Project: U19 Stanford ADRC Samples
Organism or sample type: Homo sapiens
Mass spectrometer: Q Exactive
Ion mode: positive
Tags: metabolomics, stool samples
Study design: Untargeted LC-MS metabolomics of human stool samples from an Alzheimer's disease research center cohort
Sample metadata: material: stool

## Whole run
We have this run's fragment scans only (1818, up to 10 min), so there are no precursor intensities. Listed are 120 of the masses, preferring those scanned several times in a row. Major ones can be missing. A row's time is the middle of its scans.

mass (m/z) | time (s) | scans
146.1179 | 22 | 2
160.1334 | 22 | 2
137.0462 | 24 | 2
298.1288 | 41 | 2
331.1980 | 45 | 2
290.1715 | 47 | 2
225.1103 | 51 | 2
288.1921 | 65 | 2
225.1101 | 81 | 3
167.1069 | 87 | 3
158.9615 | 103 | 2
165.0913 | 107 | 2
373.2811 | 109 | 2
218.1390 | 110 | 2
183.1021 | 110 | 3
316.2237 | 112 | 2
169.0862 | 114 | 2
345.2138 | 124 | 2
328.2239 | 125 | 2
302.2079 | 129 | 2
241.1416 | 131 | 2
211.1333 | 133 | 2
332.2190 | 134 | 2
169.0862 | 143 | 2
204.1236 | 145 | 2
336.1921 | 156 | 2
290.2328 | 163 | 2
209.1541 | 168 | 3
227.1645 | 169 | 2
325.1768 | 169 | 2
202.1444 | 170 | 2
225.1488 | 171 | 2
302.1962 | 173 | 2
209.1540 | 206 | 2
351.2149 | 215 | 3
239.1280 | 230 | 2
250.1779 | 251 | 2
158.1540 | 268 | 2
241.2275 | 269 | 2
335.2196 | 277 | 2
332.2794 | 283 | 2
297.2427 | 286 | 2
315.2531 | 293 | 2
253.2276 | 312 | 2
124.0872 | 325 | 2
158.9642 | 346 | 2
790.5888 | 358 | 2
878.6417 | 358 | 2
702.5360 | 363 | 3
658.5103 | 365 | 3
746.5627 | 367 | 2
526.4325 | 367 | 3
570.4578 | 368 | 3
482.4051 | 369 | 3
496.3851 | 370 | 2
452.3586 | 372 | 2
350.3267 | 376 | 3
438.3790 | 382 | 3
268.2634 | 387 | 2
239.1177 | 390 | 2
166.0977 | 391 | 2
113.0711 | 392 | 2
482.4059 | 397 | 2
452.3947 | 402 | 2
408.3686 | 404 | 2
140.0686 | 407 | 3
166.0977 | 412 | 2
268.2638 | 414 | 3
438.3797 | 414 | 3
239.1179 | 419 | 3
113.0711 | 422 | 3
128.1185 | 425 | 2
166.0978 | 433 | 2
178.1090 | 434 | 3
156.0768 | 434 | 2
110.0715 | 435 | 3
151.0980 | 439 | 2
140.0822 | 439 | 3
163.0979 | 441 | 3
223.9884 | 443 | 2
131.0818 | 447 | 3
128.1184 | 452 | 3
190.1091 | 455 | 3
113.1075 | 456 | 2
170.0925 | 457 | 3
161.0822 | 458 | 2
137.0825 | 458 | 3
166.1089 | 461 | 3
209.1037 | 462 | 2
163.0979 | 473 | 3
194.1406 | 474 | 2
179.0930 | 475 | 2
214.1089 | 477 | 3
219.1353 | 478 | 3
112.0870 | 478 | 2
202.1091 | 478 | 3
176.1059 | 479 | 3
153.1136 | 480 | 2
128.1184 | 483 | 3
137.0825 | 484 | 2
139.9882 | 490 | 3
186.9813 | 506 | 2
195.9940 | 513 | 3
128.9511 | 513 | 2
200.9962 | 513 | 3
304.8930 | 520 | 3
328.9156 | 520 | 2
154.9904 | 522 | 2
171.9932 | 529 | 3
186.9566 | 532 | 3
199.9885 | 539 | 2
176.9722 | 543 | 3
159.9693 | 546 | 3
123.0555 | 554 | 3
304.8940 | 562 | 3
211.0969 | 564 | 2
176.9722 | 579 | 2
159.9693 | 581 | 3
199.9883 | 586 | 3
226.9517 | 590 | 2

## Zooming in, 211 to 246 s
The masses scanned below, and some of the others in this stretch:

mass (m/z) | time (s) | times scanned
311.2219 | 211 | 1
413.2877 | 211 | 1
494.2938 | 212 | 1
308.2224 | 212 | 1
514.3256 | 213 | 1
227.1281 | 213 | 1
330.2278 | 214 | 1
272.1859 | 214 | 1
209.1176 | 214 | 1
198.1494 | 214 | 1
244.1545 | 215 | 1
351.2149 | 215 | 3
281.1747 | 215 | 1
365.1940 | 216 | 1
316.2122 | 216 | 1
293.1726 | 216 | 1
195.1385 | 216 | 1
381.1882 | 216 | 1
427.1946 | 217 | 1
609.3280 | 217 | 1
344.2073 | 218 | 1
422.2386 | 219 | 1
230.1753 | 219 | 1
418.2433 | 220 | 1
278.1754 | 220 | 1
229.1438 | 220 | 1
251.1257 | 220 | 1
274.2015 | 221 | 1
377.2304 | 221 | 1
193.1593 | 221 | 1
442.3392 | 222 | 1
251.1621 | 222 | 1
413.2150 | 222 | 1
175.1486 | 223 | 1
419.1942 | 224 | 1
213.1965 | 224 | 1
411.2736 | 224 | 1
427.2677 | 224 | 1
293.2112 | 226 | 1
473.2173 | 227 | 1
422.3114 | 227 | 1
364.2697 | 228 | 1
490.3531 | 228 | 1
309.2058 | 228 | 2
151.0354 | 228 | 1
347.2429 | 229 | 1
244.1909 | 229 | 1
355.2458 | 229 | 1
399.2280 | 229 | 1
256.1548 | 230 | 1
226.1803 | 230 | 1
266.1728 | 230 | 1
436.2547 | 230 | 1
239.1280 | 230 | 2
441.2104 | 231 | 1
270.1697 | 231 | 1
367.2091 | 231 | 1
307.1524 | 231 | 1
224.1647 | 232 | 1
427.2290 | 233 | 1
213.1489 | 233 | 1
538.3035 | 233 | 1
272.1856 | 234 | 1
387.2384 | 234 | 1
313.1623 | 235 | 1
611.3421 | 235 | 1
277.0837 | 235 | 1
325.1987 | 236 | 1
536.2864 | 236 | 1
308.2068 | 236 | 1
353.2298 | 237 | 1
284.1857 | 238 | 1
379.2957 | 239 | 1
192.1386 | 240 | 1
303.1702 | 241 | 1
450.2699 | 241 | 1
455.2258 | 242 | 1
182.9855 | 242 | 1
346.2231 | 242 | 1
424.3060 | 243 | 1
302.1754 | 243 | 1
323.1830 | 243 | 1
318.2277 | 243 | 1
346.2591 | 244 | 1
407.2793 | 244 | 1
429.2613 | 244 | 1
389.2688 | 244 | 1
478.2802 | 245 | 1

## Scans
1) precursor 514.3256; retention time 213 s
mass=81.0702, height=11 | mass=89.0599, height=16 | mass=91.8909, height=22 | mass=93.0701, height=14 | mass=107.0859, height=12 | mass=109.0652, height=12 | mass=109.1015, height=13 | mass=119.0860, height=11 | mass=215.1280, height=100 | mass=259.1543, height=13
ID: Tentative formulas, best first: C27H45N3NaO5+ 0.09. By mass alone: 119.0860 C9H11+, 109.1015 C8H13+, 109.0652 C7H9O+, 107.0859 C8H11+, 93.0701 C7H9+, 89.0599 C4H9O2+, 81.0702 C6H9+.

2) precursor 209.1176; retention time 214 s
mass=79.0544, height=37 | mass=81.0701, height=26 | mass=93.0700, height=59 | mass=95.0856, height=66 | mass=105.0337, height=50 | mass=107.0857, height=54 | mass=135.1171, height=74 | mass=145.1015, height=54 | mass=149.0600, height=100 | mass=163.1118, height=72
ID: Composition C12H17O3+; not identified further.
Annotated peaks:
- 163.1118 = C11H15O+ loss of CH2O2
- 149.0600 = C9H9O2+ loss of C3H8O
- 145.1015 = C11H13+ loss of CH2O2 + H2O
- 135.1171 = C10H15+ loss of C2H2O3
- 107.0857 = C8H11+
- 105.0337 = C7H5O+
- 95.0856 = C7H11+
- 93.0700 = C7H9+
- 81.0701 = C6H9+
- 79.0544 = C6H7+

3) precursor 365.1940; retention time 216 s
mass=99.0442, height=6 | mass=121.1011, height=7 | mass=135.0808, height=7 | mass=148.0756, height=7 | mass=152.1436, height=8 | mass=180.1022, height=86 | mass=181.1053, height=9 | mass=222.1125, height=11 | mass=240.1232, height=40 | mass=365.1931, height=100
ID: Best ion formula, uncertain: C18H30NaO6+. The call may need more than this one scan. Some main peaks are unassigned, so the spectrum may be mixed.

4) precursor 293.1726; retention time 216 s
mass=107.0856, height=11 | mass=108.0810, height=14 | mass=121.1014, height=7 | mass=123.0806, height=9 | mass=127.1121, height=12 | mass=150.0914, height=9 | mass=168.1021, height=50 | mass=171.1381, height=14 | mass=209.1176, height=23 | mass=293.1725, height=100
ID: Best ion formula, uncertain: C15H26NaO4+. The call may need more than this one scan.
Annotated peaks:
- 293.1725 = C15H26NaO4+ precursor
- 209.1176 = C12H17O3+
- 171.1381 = C10H19O2+
- 127.1121 = C8H15O+
- 123.0806 = C8H11O+
- 121.1014 = C9H13+
- 107.0856 = C8H11+

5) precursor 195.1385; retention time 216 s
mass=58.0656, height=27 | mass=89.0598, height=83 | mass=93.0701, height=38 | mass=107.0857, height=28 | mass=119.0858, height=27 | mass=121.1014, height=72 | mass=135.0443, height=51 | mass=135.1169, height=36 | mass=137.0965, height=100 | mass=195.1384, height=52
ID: Precursor loses C2H4O2 to 135.1169. By mass alone: 137.0965 C9H13O+, 135.1169 C10H15+, 121.1014 C9H13+, 119.0858 C9H11+, 107.0857 C8H11+, 93.0701 C7H9+, 89.0598 C4H9O2+, 58.0656 C3H8N+.

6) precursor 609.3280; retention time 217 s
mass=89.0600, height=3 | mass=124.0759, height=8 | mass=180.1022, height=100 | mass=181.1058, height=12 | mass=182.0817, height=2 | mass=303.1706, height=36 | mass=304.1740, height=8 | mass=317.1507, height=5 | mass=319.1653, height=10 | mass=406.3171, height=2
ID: Best ion formula, uncertain: C33H45N4O7+. Likely class: Tetrapyrroles and derivatives.
Annotated peaks:
- 319.1653 = C17H23N2O4+
- 317.1507 = C17H21N2O4+
- 303.1706 = C17H23N2O3+
- 180.1022 = C10H14NO2+
- 124.0759 = C7H10NO+

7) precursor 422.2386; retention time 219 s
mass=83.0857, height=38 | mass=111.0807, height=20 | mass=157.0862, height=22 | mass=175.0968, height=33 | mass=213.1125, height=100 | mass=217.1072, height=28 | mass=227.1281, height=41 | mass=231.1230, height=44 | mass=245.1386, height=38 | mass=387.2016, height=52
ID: Best ion formula, uncertain: C19H36NO9+.
Annotated peaks:
- 387.2016 = C19H31O8+ loss of H2O + NH3
- 245.1386 = C12H21O5+
- 231.1230 = C11H19O5+
- 227.1281 = C12H19O4+
- 217.1072 = C10H17O5+
- 213.1125 = C11H17O4+
- 175.0968 = C8H15O4+
- 157.0862 = C8H13O3+
- 111.0807 = C7H11O+
- 83.0857 = C6H11+

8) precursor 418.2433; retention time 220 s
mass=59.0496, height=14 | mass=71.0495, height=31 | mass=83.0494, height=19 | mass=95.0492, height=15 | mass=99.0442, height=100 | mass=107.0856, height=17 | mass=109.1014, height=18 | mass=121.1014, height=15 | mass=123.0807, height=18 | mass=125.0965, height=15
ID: Best ion formula, uncertain: C20H36NO8+.
Annotated peaks:
- 125.0965 = C8H13O+
- 123.0807 = C8H11O+
- 121.1014 = C9H13+
- 109.1014 = C8H13+
- 107.0856 = C8H11+
- 99.0442 = C5H7O2+
- 95.0492 = C6H7O+
- 83.0494 = C5H7O+
- 71.0495 = C4H7O+
- 59.0496 = C3H7O+

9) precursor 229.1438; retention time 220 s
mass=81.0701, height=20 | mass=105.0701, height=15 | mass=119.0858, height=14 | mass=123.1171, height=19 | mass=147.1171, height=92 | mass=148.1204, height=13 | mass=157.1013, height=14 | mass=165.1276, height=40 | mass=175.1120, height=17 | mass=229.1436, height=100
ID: Level 3: C12H20O4 | [M+H]+ | FA 12:2;O2 or isomer. The places of the oxygens and of any double bond are not determined. Class: fatty acid.
Annotated peaks:
- 229.1436 = C12H21O4+ precursor
- 175.1120 = C12H15O+ loss of 3 H2O
- 165.1276 = C11H17O+ loss of CH2O2 + H2O
- 157.1013 = C12H13+
- 147.1171 = C11H15+
- 123.1171 = C9H15+
- 119.0858 = C9H11+
- 105.0701 = C8H9+
- 81.0701 = C6H9+

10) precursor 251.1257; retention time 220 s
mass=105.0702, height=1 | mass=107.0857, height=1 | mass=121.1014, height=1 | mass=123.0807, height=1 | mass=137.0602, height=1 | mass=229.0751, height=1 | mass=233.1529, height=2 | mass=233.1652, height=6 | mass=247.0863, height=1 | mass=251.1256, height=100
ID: Comes out with scan 9, and together they fit one molecule, C12H20O4, as [M+H]+ there and [M+Na]+ here. Without that clue: By mass alone: 123.0807 C8H11O+, 121.1014 C9H13+, 107.0857 C8H11+.

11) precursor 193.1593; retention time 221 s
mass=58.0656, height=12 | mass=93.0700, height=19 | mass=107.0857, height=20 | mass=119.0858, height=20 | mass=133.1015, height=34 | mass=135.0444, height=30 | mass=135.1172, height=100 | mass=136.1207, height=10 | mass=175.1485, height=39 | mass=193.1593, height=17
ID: Likely formula C13H20O ([M+H]+, ion C13H21O+).
Annotated peaks:
- 193.1593 = C13H21O+ precursor
- 175.1485 = C13H19+ loss of H2O
- 135.1172 = C10H15+ loss of C3H6O
- 133.1015 = C10H13+ loss of C3H8O
- 119.0858 = C9H11+ loss of C4H10O
- 107.0857 = C8H11+ loss of C5H10O
- 93.0700 = C7H9+
Ranked candidates for C13H20O [M+H]+:
- Ionone, CC(=O)C=CC1C(C)=CCCC1(C)C (0.08)
- 1-(3-methyl-6-prop-1-en-2-ylcyclohex-2-en-1-yl)propan-2-one, C=C(C)C1CCC(C)=CC1CC(C)=O (0.05)
- pseudoionone, CC(=O)C=CC=C(C)CCC=C(C)C (0.04)
- other (0.83)

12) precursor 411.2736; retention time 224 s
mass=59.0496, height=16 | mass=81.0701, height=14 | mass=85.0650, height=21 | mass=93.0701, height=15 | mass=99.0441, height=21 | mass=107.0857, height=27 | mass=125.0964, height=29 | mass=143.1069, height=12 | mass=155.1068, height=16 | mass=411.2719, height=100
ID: By mass alone: 155.1068 C9H15O2+, 143.1069 C8H15O2+, 125.0964 C8H13O+, 107.0857 C8H11+, 99.0441 C5H7O2+, 93.0701 C7H9+, 85.0650 C5H9O+, 81.0701 C6H9+, 59.0496 C3H7O+.

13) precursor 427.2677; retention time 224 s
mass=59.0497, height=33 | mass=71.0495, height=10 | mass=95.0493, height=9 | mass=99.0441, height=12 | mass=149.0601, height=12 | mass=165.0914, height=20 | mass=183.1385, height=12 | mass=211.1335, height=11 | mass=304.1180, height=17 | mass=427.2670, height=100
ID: By mass alone: 99.0441 C5H7O2+, 95.0493 C6H7O+, 71.0495 C4H7O+, 59.0497 C3H7O+.

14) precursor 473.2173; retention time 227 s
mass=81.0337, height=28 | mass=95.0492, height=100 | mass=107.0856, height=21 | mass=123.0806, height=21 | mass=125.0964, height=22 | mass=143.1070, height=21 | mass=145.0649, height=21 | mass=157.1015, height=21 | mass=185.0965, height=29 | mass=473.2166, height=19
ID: Likely formula C26H32O8 ([M+H]+, ion C26H33O8+).
Annotated peaks:
- 473.2166 = C26H33O8+ precursor
- 185.0965 = C13H13O+
- 157.1015 = C12H13+
- 145.0649 = C10H9O+
- 143.1070 = C8H15O2+
- 125.0964 = C8H13O+
- 123.0806 = C8H11O+
- 107.0856 = C8H11+
- 95.0492 = C6H7O+
- 81.0337 = C5H5O+

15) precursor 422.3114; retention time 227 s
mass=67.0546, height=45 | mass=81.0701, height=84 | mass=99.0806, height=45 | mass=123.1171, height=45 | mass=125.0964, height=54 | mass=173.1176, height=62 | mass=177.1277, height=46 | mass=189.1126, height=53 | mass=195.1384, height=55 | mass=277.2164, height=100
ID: Probably MG 18:1;O3, C21H40O7, as [M+NH4]+.
Annotated peaks:
- 277.2164 = C18H29O2+
- 195.1384 = C12H19O2+
- 189.1126 = C9H17O4+
- 177.1277 = C12H17O+
- 173.1176 = C9H17O3+
- 125.0964 = C8H13O+
- 123.1171 = C9H15+
- 99.0806 = C6H11O+
- 81.0701 = C6H9+
- 67.0546 = C5H7+

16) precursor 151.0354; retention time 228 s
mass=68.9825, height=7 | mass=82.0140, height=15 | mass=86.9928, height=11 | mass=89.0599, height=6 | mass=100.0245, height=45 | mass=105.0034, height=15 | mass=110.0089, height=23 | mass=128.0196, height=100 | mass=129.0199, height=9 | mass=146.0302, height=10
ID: Reads as magnesium adduct ion (MgC5H7N2O2+).

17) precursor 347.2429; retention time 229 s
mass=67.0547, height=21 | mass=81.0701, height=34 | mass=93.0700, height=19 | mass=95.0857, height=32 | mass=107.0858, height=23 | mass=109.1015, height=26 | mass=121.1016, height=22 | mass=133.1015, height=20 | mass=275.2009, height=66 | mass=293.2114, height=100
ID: Likely formula C18H34O6 ([M+H]+, ion C18H35O6+). Likely class: Fatty Acyls.
Annotated peaks:
- 293.2114 = C18H29O3+ loss of 3 H2O
- 275.2009 = C18H27O2+
- 133.1015 = C10H13+
- 121.1016 = C9H13+
- 109.1015 = C8H13+
- 107.0858 = C8H11+
- 95.0857 = C7H11+
- 93.0700 = C7H9+
- 81.0701 = C6H9+
- 67.0547 = C5H7+

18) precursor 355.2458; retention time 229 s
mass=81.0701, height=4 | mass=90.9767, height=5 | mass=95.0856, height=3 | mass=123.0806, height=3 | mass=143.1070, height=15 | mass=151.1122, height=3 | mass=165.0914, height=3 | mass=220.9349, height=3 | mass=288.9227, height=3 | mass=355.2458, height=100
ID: By mass alone: 151.1122 C10H15O+, 143.1070 C8H15O2+, 123.0806 C8H11O+, 95.0856 C7H11+, 81.0701 C6H9+.

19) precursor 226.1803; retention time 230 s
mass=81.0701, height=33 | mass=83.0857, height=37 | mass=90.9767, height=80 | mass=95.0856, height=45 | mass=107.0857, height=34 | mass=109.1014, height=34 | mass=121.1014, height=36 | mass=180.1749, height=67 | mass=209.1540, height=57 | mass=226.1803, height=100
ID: Composition C13H24NO2+; not identified further.
Annotated peaks:
- 226.1803 = C13H24NO2+ precursor
- 209.1540 = C13H21O2+ loss of NH3
- 180.1749 = C12H22N+ loss of CH2O2
- 121.1014 = C9H13+
- 109.1014 = C8H13+
- 107.0857 = C8H11+
- 95.0856 = C7H11+
- 83.0857 = C6H11+
- 81.0701 = C6H9+

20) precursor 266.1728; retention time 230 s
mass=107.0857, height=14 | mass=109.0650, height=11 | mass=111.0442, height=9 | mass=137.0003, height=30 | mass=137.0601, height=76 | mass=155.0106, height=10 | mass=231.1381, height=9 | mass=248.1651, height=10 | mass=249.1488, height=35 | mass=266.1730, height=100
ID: Likely formula C13H25NO3 ([M+Na]+, ion C13H25NNaO3+). Another ion of the same compound would help confirm this.
Annotated peaks:
- 266.1730 = C13H25NNaO3+ precursor
- 137.0601 = C8H9O2+
- 111.0442 = C6H7O2+
- 109.0650 = C7H9O+
- 107.0857 = C8H11+

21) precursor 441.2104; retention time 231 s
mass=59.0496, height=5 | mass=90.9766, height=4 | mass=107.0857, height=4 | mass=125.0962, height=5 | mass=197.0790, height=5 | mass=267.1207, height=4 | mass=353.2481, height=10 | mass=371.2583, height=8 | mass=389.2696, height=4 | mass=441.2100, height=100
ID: Likely formula C20H34O9 ([M+Na]+, ion C20H34NaO9+). This scan alone may not settle the call.
Annotated peaks:
- 441.2100 = C20H34NaO9+ precursor
- 267.1207 = C12H20NaO5+
- 197.0790 = C8H14NaO4+
- 125.0962 = C8H13O+
- 107.0857 = C8H11+
- 59.0496 = C3H7O+

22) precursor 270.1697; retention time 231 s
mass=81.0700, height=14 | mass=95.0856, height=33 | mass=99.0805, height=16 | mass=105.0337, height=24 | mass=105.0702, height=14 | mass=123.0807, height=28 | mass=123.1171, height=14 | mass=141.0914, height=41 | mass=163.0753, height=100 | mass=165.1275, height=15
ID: Tentative formulas, best first: C14H24NO4+ 0.44. By mass alone: 165.1275 C11H17O+, 141.0914 C8H13O2+, 123.1171 C9H15+, 123.0807 C8H11O+, 105.0702 C8H9+, 99.0805 C6H11O+, 95.0856 C7H11+, 81.0700 C6H9+.

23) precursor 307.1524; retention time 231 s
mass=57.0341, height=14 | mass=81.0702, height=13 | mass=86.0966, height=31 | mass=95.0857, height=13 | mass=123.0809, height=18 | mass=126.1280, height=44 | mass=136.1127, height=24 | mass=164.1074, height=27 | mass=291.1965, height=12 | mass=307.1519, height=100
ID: By mass alone: 164.1074 C10H14NO+, 136.1127 C9H14N+, 126.1280 C8H16N+, 123.0809 C8H11O+, 95.0857 C7H11+, 86.0966 C5H12N+, 81.0702 C6H9+, 57.0341 C3H5O+.

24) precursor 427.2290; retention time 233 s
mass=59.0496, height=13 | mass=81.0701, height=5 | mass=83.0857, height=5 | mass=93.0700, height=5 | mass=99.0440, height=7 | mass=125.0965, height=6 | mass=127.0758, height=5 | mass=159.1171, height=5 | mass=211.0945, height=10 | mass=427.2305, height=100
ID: By mass alone: 159.1171 C12H15+, 127.0758 C7H11O2+, 125.0965 C8H13O+, 99.0440 C5H7O2+, 93.0700 C7H9+, 83.0857 C6H11+, 81.0701 C6H9+, 59.0496 C3H7O+.

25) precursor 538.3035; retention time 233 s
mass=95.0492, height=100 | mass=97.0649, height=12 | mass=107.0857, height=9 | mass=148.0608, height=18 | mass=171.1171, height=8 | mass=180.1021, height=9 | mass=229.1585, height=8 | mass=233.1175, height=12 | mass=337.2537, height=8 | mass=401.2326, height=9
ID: Tentative formulas, best first: C28H44NO9+ 0.20. By mass alone: 171.1171 C13H15+, 148.0608 C5H10NO4+, 107.0857 C8H11+, 97.0649 C6H9O+, 95.0492 C6H7O+.

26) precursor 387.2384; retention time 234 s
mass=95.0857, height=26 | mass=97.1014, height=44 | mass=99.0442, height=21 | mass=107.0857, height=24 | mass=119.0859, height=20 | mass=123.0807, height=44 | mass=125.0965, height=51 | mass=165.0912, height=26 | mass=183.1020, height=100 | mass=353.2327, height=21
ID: Composition C20H35O7+; not identified further. This scan alone may not settle the call.
Annotated peaks:
- 183.1020 = C10H15O3+
- 165.0912 = C10H13O2+
- 125.0965 = C8H13O+
- 123.0807 = C8H11O+
- 119.0859 = C9H11+
- 107.0857 = C8H11+
- 99.0442 = C5H7O2+
- 97.1014 = C7H13+
- 95.0857 = C7H11+

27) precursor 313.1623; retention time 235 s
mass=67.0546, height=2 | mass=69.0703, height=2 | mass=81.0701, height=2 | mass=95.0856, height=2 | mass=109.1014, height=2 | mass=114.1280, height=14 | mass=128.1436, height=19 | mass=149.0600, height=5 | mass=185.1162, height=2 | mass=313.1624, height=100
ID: Composition C14H26NaO6+; not identified further. Another ion of the same compound would help confirm this.

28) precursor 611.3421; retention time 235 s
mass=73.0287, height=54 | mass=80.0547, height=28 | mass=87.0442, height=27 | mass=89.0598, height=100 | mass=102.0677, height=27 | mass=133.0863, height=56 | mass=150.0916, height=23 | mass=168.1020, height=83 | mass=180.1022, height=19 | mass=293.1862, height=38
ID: Best ion formula, uncertain: C33H47N4O7+. This scan alone may not settle the call.
Annotated peaks:
- 293.1862 = C16H25N2O3+
- 180.1022 = C10H14NO2+
- 168.1020 = C9H14NO2+
- 150.0916 = C9H12NO+
- 87.0442 = C4H7O2+
- 73.0287 = C3H5O2+

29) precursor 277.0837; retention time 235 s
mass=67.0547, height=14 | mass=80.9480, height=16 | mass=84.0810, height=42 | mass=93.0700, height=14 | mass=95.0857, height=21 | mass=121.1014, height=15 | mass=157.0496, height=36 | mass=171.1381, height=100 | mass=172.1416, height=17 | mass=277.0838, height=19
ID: By mass alone: 121.1014 C9H13+, 95.0857 C7H11+, 93.0700 C7H9+, 84.0810 C5H10N+, 67.0547 C5H7+.

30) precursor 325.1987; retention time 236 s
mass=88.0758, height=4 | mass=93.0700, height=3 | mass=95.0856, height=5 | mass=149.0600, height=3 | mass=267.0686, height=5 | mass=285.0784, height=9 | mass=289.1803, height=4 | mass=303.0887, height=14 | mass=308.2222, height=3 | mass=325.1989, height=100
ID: Likely formula C16H30O5 ([M+Na]+, ion C16H30NaO5+). Another ion of the same compound would help confirm this.
Annotated peaks:
- 325.1989 = C16H30NaO5+ precursor
- 149.0600 = C9H9O2+
- 95.0856 = C7H11+
- 93.0700 = C7H9+

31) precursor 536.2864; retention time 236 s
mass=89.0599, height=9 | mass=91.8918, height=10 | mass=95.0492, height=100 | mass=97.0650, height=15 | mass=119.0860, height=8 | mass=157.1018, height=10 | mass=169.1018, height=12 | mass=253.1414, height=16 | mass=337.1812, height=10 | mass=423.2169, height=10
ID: Best ion formula, uncertain: C28H42NO9+.
Annotated peaks:
- 423.2169 = C26H31O5+
- 169.1018 = C13H13+
- 157.1018 = C12H13+
- 119.0860 = C9H11+
- 97.0650 = C6H9O+
- 95.0492 = C6H7O+
- 89.0599 = C4H9O2+

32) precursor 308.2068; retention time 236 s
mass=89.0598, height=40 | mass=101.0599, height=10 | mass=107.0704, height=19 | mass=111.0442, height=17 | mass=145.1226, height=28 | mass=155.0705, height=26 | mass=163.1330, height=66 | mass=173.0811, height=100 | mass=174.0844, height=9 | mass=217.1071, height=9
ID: Composition C14H30NO6+; not identified further.
Annotated peaks:
- 163.1330 = C8H19O3+
- 155.0705 = C8H11O3+
- 145.1226 = C8H17O2+
- 111.0442 = C6H7O2+
- 107.0704 = C4H11O3+
- 101.0599 = C5H9O2+
- 89.0598 = C4H9O2+

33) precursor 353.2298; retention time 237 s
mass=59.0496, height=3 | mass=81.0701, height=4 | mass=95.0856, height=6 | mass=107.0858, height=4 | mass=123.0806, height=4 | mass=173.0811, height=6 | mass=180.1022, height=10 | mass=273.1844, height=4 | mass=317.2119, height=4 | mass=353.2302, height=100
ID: Likely formula C18H34O5 ([M+Na]+, ion C18H34NaO5+). This scan alone may not settle the call.
Annotated peaks:
- 353.2302 = C18H34NaO5+ precursor
- 173.0811 = C8H13O4+
- 123.0806 = C8H11O+
- 107.0858 = C8H11+
- 95.0856 = C7H11+
- 81.0701 = C6H9+
- 59.0496 = C3H7O+

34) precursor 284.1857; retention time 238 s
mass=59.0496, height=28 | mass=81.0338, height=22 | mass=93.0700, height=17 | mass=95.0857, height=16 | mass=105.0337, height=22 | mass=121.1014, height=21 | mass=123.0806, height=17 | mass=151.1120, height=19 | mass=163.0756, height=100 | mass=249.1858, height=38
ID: Likely formula C15H22O4 ([M+NH4]+, ion C15H26NO4+).
Annotated peaks:
- 151.1120 = C10H15O+
- 123.0806 = C8H11O+
- 121.1014 = C9H13+
- 105.0337 = C7H5O+
- 95.0857 = C7H11+
- 93.0700 = C7H9+
- 81.0338 = C5H5O+
- 59.0496 = C3H7O+

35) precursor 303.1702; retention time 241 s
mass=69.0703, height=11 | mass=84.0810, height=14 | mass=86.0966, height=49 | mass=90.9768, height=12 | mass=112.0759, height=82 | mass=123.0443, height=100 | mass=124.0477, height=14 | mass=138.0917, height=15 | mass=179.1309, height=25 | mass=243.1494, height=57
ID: Likely formula C17H22N2O3 ([M+H]+, ion C17H23N2O3+). This scan alone may not settle the call.
Annotated peaks:
- 243.1494 = C15H19N2O+ loss of C2H4O2
- 179.1309 = C11H17NO+•
- 138.0917 = C8H12NO+
- 123.0443 = C7H7O2+
- 112.0759 = C6H10NO+
- 86.0966 = C5H12N+
- 84.0810 = C5H10N+
- 69.0703 = C5H9+
Ranked candidates for C17H22N2O3 [M+H]+:
- CCC1=C(C)C(=O)NC1=Cc1[nH]c(C)c(CCC(=O)O)c1C (0.23)
- other (0.77)

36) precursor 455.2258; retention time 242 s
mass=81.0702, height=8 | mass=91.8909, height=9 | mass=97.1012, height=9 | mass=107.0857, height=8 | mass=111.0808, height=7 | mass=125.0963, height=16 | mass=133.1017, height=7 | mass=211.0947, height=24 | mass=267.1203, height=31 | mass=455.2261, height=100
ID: Best ion formula, uncertain: C21H36NaO9+.
Annotated peaks:
- 455.2261 = C21H36NaO9+ precursor
- 267.1203 = C12H20NaO5+
- 211.0947 = C9H16NaO4+
- 133.1017 = C10H13+
- 125.0963 = C8H13O+
- 111.0808 = C7H11O+
- 107.0857 = C8H11+
- 97.1012 = C7H13+
- 81.0702 = C6H9+

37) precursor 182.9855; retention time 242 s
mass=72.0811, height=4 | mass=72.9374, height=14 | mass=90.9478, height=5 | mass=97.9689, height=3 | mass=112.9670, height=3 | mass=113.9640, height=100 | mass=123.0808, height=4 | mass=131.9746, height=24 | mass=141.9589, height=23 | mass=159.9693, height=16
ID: Reads as inorganic or metal-containing ion.

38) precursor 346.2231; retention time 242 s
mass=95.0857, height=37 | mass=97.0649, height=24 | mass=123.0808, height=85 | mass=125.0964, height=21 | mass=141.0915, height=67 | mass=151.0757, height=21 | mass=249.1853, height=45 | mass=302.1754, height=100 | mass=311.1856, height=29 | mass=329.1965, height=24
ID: Likely formula C17H28O6 ([M+NH4]+, ion C17H32NO6+).
Annotated peaks:
- 329.1965 = C17H29O6+ loss of NH3
- 311.1856 = C17H27O5+ loss of H2O + NH3
- 249.1853 = C16H25O2+
- 151.0757 = C9H11O2+
- 141.0915 = C8H13O2+
- 125.0964 = C8H13O+
- 123.0808 = C8H11O+
- 97.0649 = C6H9O+
- 95.0857 = C7H11+

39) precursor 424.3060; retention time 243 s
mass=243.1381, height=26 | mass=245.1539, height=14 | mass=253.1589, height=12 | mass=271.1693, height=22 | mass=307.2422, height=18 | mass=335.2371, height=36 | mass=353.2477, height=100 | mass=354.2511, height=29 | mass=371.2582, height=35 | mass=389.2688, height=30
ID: [M+NH4]+ of C24H38O5; best candidate, uncertain: 7-Ketodeoxycholic acid, CC(CCC(=O)O)C1CCC2C3C(=O)CC4CC(O)CCC4(C)C3CC(O)C12C. Likely class: Steroids and steroid derivatives.
Annotated peaks:
- 389.2688 = C24H37O4+ loss of H2O + NH3
- 371.2582 = C24H35O3+ loss of 2 H2O + NH3
- 353.2477 = C24H33O2+
- 335.2371 = C24H31O+
- 307.2422 = C23H31+
Ranked candidates for C24H38O5 [M+NH4]+:
- 7-Ketodeoxycholic acid, CC(CCC(=O)O)C1CCC2C3C(=O)CC4CC(O)CCC4(C)C3CC(O)C12C (0.65)
- other (0.35)

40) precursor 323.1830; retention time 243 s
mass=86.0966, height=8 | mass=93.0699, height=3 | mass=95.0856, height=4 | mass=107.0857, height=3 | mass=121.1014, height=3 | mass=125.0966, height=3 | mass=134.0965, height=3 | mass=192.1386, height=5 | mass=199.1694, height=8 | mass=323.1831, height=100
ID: By mass alone: 134.0965 C9H12N+, 125.0966 C8H13O+, 121.1014 C9H13+, 107.0857 C8H11+, 95.0856 C7H11+, 93.0699 C7H9+, 86.0966 C5H12N+.

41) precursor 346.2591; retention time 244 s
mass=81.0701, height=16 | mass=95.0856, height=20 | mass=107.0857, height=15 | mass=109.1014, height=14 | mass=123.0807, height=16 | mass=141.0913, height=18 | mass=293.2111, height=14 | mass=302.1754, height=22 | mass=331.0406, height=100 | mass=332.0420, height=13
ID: Likely formula C18H32O5 ([M+NH4]+, ion C18H36NO5+).
Annotated peaks:
- 293.2111 = C18H29O3+ loss of 2 H2O + NH3
- 141.0913 = C8H13O2+
- 123.0807 = C8H11O+
- 109.1014 = C8H13+
- 107.0857 = C8H11+
- 95.0856 = C7H11+
- 81.0701 = C6H9+

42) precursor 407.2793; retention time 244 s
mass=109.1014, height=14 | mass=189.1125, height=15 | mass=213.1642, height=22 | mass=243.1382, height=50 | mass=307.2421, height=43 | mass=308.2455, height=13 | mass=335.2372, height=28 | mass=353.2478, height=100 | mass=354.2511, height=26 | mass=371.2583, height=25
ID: Elutes with scan 39, and together they fit one molecule, C24H38O5, as [M+NH4]+ there and [M+H]+ here. Going by this scan only: Tentative: 3-alpha-7-beta-12-keto (C24H38O5, [M+H]+), OC1CCC2(C)C(C1)CC(O)C1C2CC(=O)C2(C)C(C(C)CCC(=O)O)CCC12, or a close isomer.
Annotated peaks:
- 371.2583 = C24H35O3+ loss of 2 H2O
- 353.2478 = C24H33O2+ loss of 3 H2O
- 335.2372 = C24H31O+
- 307.2421 = C23H31+
- 213.1642 = C16H21+
- 109.1014 = C8H13+

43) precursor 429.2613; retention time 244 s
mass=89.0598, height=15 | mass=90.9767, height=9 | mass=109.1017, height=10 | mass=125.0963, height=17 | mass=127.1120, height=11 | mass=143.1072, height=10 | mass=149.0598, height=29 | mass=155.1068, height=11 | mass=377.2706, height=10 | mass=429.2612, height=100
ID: Comes out with scan 39, and the two masses fit one molecule, C24H38O5, as [M+NH4]+ there and [M+Na]+ here. Tentatively 7-Ketodeoxycholic acid, CC(CCC(=O)O)C1CCC2C3C(=O)CC4CC(O)CCC4(C)C3CC(O)C12C or a related isomer (C24H38O5, [M+Na]+). Another ion of the same compound would help confirm this.
Annotated peaks:
- 429.2612 = C24H38NaO5+ precursor
- 377.2706 = C23H37O4+ loss of CHNaO
- 155.1068 = C9H15O2+
- 149.0598 = C9H9O2+
- 143.1072 = C8H15O2+
- 127.1120 = C8H15O+
- 125.0963 = C8H13O+
- 109.1017 = C8H13+

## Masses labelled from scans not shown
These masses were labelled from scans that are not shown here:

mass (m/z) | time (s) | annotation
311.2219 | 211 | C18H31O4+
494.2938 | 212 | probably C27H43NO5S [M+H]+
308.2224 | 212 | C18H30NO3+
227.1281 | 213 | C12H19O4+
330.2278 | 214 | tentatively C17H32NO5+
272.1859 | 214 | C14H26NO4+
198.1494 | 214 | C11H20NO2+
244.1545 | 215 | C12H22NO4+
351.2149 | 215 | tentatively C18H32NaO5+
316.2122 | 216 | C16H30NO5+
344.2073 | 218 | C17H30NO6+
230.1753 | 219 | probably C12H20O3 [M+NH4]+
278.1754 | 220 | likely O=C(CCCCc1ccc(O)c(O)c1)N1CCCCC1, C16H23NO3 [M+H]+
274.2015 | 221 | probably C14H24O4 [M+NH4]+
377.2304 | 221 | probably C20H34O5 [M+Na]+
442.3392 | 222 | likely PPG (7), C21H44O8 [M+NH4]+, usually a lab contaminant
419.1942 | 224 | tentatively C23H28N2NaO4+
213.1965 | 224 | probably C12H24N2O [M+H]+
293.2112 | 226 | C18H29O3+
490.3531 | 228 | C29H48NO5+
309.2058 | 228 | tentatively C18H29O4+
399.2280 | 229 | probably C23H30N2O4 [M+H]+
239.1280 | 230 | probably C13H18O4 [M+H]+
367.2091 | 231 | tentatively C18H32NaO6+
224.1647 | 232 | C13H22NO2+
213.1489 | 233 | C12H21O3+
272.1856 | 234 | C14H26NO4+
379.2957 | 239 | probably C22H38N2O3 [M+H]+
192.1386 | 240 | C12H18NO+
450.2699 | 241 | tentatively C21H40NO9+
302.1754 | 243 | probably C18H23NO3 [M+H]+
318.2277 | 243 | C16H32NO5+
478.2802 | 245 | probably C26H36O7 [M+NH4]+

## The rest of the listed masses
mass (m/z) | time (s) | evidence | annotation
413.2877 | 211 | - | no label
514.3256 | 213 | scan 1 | no label
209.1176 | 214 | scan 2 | C12H17O3+
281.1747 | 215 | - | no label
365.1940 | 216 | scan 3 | tentatively C18H30NaO6+ (the spectrum may be mixed)
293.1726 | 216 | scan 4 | tentatively C15H26NaO4+
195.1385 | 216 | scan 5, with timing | probably [M+H-H2O]+ of the molecule that gives 230.1753 (C12H20O3)
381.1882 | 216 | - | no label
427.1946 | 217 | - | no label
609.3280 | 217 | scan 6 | tentatively C33H45N4O7+
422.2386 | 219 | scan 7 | tentatively C19H36NO9+
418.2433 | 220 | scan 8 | tentatively C20H36NO8+
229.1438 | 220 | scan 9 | tentatively FA 12:2;O2 or an isomer, C12H20O4 [M+H]+
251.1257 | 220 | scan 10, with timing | probably [M+Na]+ of the molecule that gives 229.1438 (tentatively FA 12:2;O2 or an isomer)
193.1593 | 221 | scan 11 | probably C13H20O [M+H]+
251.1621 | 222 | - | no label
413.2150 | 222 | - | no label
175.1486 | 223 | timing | probably [M+H-H2O]+ of the molecule that gives 193.1593 (C13H20O)
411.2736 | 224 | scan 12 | no label
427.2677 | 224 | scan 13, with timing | probably [M+Na]+ of the molecule that gives 422.3114 (likely MG 18:1;O3)
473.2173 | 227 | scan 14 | probably C26H32O8 [M+H]+
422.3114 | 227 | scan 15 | likely MG 18:1;O3, C21H40O7 [M+NH4]+
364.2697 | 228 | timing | probably [M+NH4]+ of the molecule that gives 347.2429 (C18H34O6)
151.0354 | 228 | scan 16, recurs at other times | probably a magnesium adduct ion (perhaps background, or a peak's tail)
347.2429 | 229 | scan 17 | probably C18H34O6 [M+H]+
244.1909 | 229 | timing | probably [M+H]+ of the molecule that gives 266.1728 (C13H25NO3)
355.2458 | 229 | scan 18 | no label
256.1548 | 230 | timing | probably [M+NH4]+ of the molecule that gives 239.1280 (C13H18O4)
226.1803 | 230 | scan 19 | C13H24NO2+
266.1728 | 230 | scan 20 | probably C13H25NO3 [M+Na]+
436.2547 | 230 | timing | probably [M+NH4]+ of the molecule that gives 441.2104 (C20H34O9)
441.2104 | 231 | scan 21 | probably C20H34O9 [M+Na]+
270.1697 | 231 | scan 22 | no label
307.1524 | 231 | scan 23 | no label
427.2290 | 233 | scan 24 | no label
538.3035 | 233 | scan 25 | no label
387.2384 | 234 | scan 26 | probably C20H35O7+
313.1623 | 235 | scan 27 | probably C14H26NaO6+
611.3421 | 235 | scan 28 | tentatively C33H47N4O7+
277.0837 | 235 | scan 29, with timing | probably [M+K]+ of the molecule that gives 239.1280 (C13H18O4)
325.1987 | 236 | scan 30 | probably C16H30O5 [M+Na]+
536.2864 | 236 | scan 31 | tentatively C28H42NO9+
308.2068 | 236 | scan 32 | C14H30NO6+
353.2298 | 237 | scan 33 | probably C18H34O5 [M+Na]+
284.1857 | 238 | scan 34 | probably C15H22O4 [M+NH4]+
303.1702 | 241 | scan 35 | probably C17H22N2O3 [M+H]+
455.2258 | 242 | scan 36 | tentatively C21H36NaO9+
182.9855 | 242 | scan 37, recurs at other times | probably an inorganic or metal-containing ion (perhaps background, or a peak's tail)
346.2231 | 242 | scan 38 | probably C17H28O6 [M+NH4]+
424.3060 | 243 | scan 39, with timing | tentatively 7-Ketodeoxycholic acid, C24H38O5 [M+NH4]+, though it may just be [M+NH4]+ of the molecule that gives 407.2793 (tentatively 3-alpha-7-beta-12-keto or an isomer)
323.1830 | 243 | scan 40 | no label
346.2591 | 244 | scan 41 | probably C18H32O5 [M+NH4]+
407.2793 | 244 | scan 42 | tentatively 3-alpha-7-beta-12-keto or an isomer, C24H38O5 [M+H]+
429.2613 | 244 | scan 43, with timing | tentatively 7-Ketodeoxycholic acid or an isomer, C24H38O5 [M+Na]+, though it may just be [M+Na]+ of the molecule that gives 407.2793 (tentatively 3-alpha-7-beta-12-keto or an isomer)
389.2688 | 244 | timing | probably [M+H-H2O]+ of the molecule that gives 407.2793 (tentatively 3-alpha-7-beta-12-keto or an isomer)

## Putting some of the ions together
- At 219 s, 2 masses probably come from one molecule, C12H20O3: 230.1753 [M+NH4]+ and 195.1385 [M+H-H2O]+.
- At 220 s, 2 masses probably come from one molecule, tentatively FA 12:2;O2 or an isomer (C12H20O4): 229.1438 [M+H]+ and 251.1257 [M+Na]+.
- At 221 s, 2 masses probably come from one molecule, C13H20O: 193.1593 [M+H]+ and 175.1486 [M+H-H2O]+.
- At 227 s, 2 masses probably come from one molecule, likely MG 18:1;O3 (C21H40O7): 422.3114 [M+NH4]+ and 427.2677 [M+Na]+.
- At 229 s, 2 masses probably come from one molecule, C18H34O6: 347.2429 [M+H]+ and 364.2697 [M+NH4]+.
- At 230 s, 2 masses probably come from one molecule, C13H25NO3: 266.1728 [M+Na]+ and 244.1909 [M+H]+.
- At 230 s, 3 masses probably come from one molecule, C13H18O4: 239.1280 [M+H]+, 256.1548 [M+NH4]+ and 277.0837 [M+K]+.
- At 231 s, 2 masses probably come from one molecule, C20H34O9: 441.2104 [M+Na]+ and 436.2547 [M+NH4]+.
- At 244 s, 2 masses probably come from one molecule, tentatively 3-alpha-7-beta-12-keto or an isomer (C24H38O5): 407.2793 [M+H]+ and 389.2688 [M+H-H2O]+.